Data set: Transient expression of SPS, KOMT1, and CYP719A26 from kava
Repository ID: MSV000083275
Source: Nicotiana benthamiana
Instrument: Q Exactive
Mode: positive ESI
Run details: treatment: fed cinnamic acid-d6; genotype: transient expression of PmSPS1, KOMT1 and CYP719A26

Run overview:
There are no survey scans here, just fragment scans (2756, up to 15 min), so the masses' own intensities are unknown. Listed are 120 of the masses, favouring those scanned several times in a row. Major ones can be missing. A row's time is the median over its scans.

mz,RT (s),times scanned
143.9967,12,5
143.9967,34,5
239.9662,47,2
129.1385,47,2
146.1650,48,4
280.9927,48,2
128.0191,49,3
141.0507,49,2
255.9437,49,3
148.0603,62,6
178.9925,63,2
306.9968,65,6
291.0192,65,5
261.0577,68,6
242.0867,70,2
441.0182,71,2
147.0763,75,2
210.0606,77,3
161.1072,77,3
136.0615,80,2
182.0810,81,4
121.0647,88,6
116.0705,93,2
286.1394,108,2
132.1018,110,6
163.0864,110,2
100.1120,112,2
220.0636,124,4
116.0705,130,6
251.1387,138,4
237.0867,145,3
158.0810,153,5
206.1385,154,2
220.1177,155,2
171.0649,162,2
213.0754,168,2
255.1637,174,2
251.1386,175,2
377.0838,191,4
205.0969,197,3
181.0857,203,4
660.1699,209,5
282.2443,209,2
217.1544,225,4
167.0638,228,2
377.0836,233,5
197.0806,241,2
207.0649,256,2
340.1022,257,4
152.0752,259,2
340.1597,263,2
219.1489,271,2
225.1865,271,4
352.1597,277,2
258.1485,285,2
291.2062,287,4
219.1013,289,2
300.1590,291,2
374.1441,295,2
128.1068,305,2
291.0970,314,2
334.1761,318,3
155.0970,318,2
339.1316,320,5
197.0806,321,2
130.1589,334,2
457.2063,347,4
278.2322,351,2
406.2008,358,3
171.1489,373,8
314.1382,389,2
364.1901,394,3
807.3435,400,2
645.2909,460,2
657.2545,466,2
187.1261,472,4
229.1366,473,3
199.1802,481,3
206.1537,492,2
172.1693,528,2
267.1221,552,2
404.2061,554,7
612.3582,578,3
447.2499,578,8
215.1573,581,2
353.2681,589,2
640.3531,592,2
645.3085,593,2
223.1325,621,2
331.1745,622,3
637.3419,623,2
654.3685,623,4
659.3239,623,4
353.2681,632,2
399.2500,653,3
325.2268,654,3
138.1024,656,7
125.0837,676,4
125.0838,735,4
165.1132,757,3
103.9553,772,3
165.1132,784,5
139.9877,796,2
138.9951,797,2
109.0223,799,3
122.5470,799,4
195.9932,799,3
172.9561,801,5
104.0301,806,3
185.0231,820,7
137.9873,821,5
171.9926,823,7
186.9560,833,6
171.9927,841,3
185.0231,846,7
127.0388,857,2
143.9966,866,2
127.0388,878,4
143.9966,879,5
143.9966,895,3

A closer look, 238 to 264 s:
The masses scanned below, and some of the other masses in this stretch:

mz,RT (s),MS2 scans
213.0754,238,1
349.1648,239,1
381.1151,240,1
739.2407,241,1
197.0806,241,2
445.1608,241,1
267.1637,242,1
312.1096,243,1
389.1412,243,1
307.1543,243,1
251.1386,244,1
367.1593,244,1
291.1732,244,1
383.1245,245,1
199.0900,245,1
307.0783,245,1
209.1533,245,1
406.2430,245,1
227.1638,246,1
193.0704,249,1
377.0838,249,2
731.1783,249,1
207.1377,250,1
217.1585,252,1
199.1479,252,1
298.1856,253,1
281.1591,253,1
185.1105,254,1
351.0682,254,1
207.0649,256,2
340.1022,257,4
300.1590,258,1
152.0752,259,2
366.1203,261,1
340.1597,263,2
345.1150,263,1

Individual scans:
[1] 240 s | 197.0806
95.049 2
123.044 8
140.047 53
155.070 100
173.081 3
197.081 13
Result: The ion is C10H13O4+. Confidence 1.00. Likely class: Organooxygen compounds.
Peaks:
197.081 C10H13O4+ precursor
155.070 C8H11O3+ (loss of C2H2O)
140.047 C7H8O3+•
123.044 C7H7O2+ (loss of C3H6O2)

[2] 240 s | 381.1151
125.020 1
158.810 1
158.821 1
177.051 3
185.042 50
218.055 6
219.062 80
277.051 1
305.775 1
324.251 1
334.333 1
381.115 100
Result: Tentatively COc1cc(C(C)=O)cc(OC)c1OC1OC(CO)C(O)C(O)C1O or a related isomer (C16H22O9, [M+Na]+). Confidence 0.51. Likely class: Organooxygen compounds.
Peaks:
381.115 C16H22NaO9+ precursor
219.062 C10H12NaO4+
185.042 C6H10NaO5+
Candidates for C16H22O9 [M+Na]+, with the chance of each:
COc1cc(C(C)=O)cc(OC)c1OC1OC(CO)C(O)C(O)C1O, p=16%
not listed, p=84%

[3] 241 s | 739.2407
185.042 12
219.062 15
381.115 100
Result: Comes out with scan 2, and together they fit one molecule, C16H22O9, as [M+Na]+ there and [2M+Na]+ here. That would make the ion C32H44NaO18+.
Peaks:
381.115 C16H22NaO9+
219.062 C10H12NaO4+
185.042 C6H10NaO5+

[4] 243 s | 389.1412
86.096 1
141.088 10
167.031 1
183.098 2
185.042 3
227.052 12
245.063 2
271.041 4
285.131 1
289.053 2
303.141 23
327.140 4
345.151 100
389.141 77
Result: Likely formula C15H26O10 ([M+Na]+, ion C15H26NaO10+). Confidence 0.92. Likely class: Fatty Acyls.
Peaks:
389.141 C15H26NaO10+ precursor
345.151 C14H26NaO8+ (loss of CO2)
303.141 C12H24NaO7+ (loss of C3H2O3)
271.041 C9H12NaO8+
227.052 C8H12NaO6+
141.088 C6H14NaO2+

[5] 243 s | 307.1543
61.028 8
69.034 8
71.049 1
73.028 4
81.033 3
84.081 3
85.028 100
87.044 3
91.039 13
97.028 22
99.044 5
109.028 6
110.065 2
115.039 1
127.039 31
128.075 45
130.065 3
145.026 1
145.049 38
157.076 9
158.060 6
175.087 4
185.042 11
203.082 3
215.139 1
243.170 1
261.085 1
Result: Best ion formula, uncertain: C9H29N2O5P2+. This ion alone may not settle the call. Confidence 0.71.
Peaks:
109.028 C6H5O2+
99.044 C5H7O2+
97.028 C5H5O2+
85.028 C4H5O2+
73.028 C3H5O2+
69.034 C4H5O+
61.028 C2H5O2+

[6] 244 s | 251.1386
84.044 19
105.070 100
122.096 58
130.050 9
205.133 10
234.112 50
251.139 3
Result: Likely formula C13H18N2O3 ([M+H]+, ion C13H19N2O3+). Confidence 0.99. Likely class: Carboxylic acids and derivatives.
Peaks:
251.139 C13H19N2O3+ precursor
234.112 C13H16NO3+ (loss of NH3)
205.133 C12H17N2O+ (loss of CH2O2)
130.050 C5H8NO3+
122.096 C8H12N+
105.070 C8H9+
84.044 C4H6NO+
Candidates for C13H18N2O3 [M+H]+, with the chance of each:
2-amino-5-oxo-5-(2-phenylethylamino)pentanoic acid, NC(CCC(=O)NCCc1ccccc1)C(=O)O (in silico), p=23%
not listed, p=77%

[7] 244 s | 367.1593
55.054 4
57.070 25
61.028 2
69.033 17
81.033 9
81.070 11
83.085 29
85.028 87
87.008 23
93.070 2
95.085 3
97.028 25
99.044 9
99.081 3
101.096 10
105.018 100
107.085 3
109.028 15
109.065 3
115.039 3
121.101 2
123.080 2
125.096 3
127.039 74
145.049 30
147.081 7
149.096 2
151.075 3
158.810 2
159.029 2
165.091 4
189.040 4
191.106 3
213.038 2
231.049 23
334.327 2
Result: Comes out with scan 4, and together they fit one molecule, C15H26O10, as [M+Na]+ there and [M+H]+ here. That would make the ion C15H27O10+.
Peaks:
147.081 C10H11O+
145.049 C6H9O4+
127.039 C6H7O3+
109.028 C6H5O2+
105.018 C3H5O4+
101.096 C6H13O+
99.044 C5H7O2+
97.028 C5H5O2+
87.008 C3H3O3+
85.028 C4H5O2+
83.085 C6H11+
81.070 C6H9+
81.033 C5H5O+
69.033 C4H5O+
57.070 C4H9+
55.054 C4H7+

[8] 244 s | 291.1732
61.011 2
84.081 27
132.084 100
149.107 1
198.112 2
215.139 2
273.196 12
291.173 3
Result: Likely formula C13H26N2O3S ([M+H]+, ion C13H27N2O3S+). Confidence 0.99. Likely class: Carboxylic acids and derivatives.
Peaks:
291.173 C13H27N2O3S+ precursor
132.084 C6H14NS+
84.081 C5H10N+

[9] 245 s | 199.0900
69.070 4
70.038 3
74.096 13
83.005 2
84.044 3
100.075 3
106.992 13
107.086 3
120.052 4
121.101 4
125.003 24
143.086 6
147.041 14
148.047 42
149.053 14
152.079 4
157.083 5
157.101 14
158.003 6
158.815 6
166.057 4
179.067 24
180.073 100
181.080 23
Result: Mass differences fit H2O to 181.080. Fragments with one fitting formula: 74.096 C4H12N+. No formula scored well. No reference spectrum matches.

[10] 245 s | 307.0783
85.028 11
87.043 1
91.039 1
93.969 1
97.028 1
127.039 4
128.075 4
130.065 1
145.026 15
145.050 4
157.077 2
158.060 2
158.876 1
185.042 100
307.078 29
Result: Likely formula C13H16O7 ([M+Na]+, ion C13H16NaO7+). Confidence 0.95. Likely class: Organooxygen compounds.
Peaks:
307.078 C13H16NaO7+ precursor
185.042 C6H10NaO5+
145.026 C7H6NaO2+
85.028 C4H5O2+
Candidates for C13H16O7 [M+Na]+, with the chance of each:
Benzoyl-beta-D-glucoside, O=C(OC1OC(CO)C(O)C(O)C1O)c1ccccc1, p=28%
Helicin, O=Cc1ccccc1OC1OC(CO)C(O)C(O)C1O, p=21%
Helicid, O=Cc1ccc(OC2OC(CO)C(O)C(O)C2O)cc1, p=4%
not listed, p=47%

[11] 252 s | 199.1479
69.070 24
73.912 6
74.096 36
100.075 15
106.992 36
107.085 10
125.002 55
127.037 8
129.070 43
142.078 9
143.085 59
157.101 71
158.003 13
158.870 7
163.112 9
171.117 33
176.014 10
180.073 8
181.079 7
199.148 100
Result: The ion is C15H19+. Confidence 0.95.
Peaks:
199.148 C15H19+ precursor
171.117 C13H15+ (loss of C2H4)
157.101 C12H13+ (loss of C3H6)
143.085 C11H11+ (loss of C4H8)
142.078 C11H10+•
129.070 C10H9+ (loss of C5H10)
107.085 C8H11+ (loss of C7H8)
69.070 C5H9+

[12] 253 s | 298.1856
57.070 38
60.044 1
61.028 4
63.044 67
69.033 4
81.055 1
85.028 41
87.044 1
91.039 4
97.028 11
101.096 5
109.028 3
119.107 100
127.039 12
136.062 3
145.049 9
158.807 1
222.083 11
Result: Likely formula C12H24O7 ([M+NH4]+, ion C12H28NO7+). Confidence 1.00. Likely class: Organooxygen compounds.
Peaks:
145.049 C6H9O4+
127.039 C6H7O3+
119.107 C6H15O2+
101.096 C6H13O+
97.028 C5H5O2+
91.039 C3H7O3+
85.028 C4H5O2+
69.033 C4H5O+
63.044 C2H7O2+
57.070 C4H9+
Candidates for C12H24O7 [M+NH4]+, with the chance of each:
2-(2-butoxyethoxy)-6-(hydroxymethyl)oxane-3,4,5-triol, CCCCOCCOC1OC(CO)C(O)C(O)C1O (in silico), p=19%
not listed, p=81%

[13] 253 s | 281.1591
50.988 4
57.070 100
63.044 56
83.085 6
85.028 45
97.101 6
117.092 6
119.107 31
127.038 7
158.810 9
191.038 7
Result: Comes out with scan 12, and the two masses fit one molecule, C12H24O7, as [M+NH4]+ there and [M+H]+ here. So this ion is probably C12H25O7+.
Peaks:
127.038 C6H7O3+
119.107 C6H15O2+
97.101 C7H13+
85.028 C4H5O2+
83.085 C6H11+
63.044 C2H7O2+
57.070 C4H9+
Candidates for C12H24O7 [M+H]+, with the chance of each:
2-(2-butoxyethoxy)-6-(hydroxymethyl)oxane-3,4,5-triol, CCCCOCCOC1OC(CO)C(O)C(O)C1O (in silico), p=22%
not listed, p=78%

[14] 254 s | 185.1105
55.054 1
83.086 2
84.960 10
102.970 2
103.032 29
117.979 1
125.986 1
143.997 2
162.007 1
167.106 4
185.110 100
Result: Likely formula C9H16N2S ([M+H]+, ion C9H17N2S+). Confidence 0.92.
Peaks:
185.110 C9H17N2S+ precursor
103.032 C3H7N2S+ (loss of C6H10)
83.086 C6H11+

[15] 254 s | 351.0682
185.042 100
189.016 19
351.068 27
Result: Likely formula C14H16O9 ([M+Na]+, ion C14H16NaO9+). Confidence 0.99. Likely class: Organooxygen compounds.
Peaks:
351.068 C14H16NaO9+ precursor
189.016 C8H6NaO4+
185.042 C6H10NaO5+

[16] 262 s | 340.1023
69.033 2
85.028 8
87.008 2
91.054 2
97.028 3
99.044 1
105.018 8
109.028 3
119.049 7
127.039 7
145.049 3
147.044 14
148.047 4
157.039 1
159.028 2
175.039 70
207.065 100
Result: The ion is C15H18NO8+. Confidence 1.00.
Peaks:
207.065 C11H11O4+
175.039 C10H7O3+
147.044 C9H7O2+
127.039 C6H7O3+
119.049 C8H7O+
105.018 C3H5O4+
85.028 C4H5O2+

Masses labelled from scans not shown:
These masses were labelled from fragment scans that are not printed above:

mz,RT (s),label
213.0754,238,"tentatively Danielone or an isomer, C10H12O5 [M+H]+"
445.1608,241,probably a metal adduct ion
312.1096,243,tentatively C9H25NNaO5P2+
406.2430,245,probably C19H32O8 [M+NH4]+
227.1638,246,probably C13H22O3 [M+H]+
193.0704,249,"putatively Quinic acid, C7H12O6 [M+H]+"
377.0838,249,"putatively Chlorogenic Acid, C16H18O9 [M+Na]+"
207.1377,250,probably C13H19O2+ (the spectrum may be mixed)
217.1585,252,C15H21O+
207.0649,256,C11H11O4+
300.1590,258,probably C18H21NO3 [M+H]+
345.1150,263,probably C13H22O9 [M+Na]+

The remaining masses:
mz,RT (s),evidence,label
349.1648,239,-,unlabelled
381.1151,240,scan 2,"tentatively COc1cc(C(C)=O)cc(OC)c1OC1OC(CO)C(O)C(O)C1O or an isomer, C16H22O9 [M+Na]+"
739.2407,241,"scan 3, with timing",probably [2M+Na]+ of the molecule that gives 381.1151 (tentatively COc1cc(C(C)=O)cc(OC)c1OC1OC(CO)C(O)C(O)C1O or an isomer)
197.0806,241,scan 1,C10H13O4+
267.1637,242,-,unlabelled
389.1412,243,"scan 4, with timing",probably [M+Na]+ of the molecule that gives 367.1593 (C15H26O10)
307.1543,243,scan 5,tentatively C9H29N2O5P2+
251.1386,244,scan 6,probably C13H18N2O3 [M+H]+
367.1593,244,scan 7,probably C15H26O10 [M+H]+
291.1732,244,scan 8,probably C13H26N2O3S [M+H]+
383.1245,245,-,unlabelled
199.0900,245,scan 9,unlabelled
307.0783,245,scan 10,probably C13H16O7 [M+Na]+
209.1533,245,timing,probably [M+H-H2O]+ of the molecule that gives 227.1638 (C13H22O3)
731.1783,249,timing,probably [2M+Na]+ of the molecule that gives 377.0838 (putatively Chlorogenic Acid)
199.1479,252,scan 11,C15H19+
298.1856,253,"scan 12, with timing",probably [M+NH4]+ of the molecule that gives 281.1591 (C12H24O7)
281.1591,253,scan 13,probably C12H24O7 [M+H]+
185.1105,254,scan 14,probably C9H16N2S [M+H]+
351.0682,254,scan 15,probably C14H16O9 [M+Na]+
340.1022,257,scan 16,C15H18NO8+
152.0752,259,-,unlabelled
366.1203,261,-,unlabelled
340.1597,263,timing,probably [M+NH4]+ of the molecule that gives 345.1150 (C13H22O9)

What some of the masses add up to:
- At 240 s, 2 masses probably come from one molecule, tentatively COc1cc(C(C)=O)cc(OC)c1OC1OC(CO)C(O)C(O)C1O or an isomer (C16H22O9): 381.1151 [M+Na]+ and 739.2407 [2M+Na]+.
- At 244 s, 2 masses probably come from one molecule, C15H26O10: 367.1593 [M+H]+ and 389.1412 [M+Na]+.
- At 246 s, 2 masses probably come from one molecule, C13H22O3: 227.1638 [M+H]+ and 209.1533 [M+H-H2O]+.
- At 249 s, 2 masses probably come from one molecule, putatively Chlorogenic Acid (C16H18O9): 377.0838 [M+Na]+ and 731.1783 [2M+Na]+.
- At 253 s, 2 masses probably come from one molecule, C12H24O7: 281.1591 [M+H]+ and 298.1856 [M+NH4]+.
- At 263 s, 2 masses probably come from one molecule, C13H22O9: 345.1150 [M+Na]+ and 340.1597 [M+NH4]+.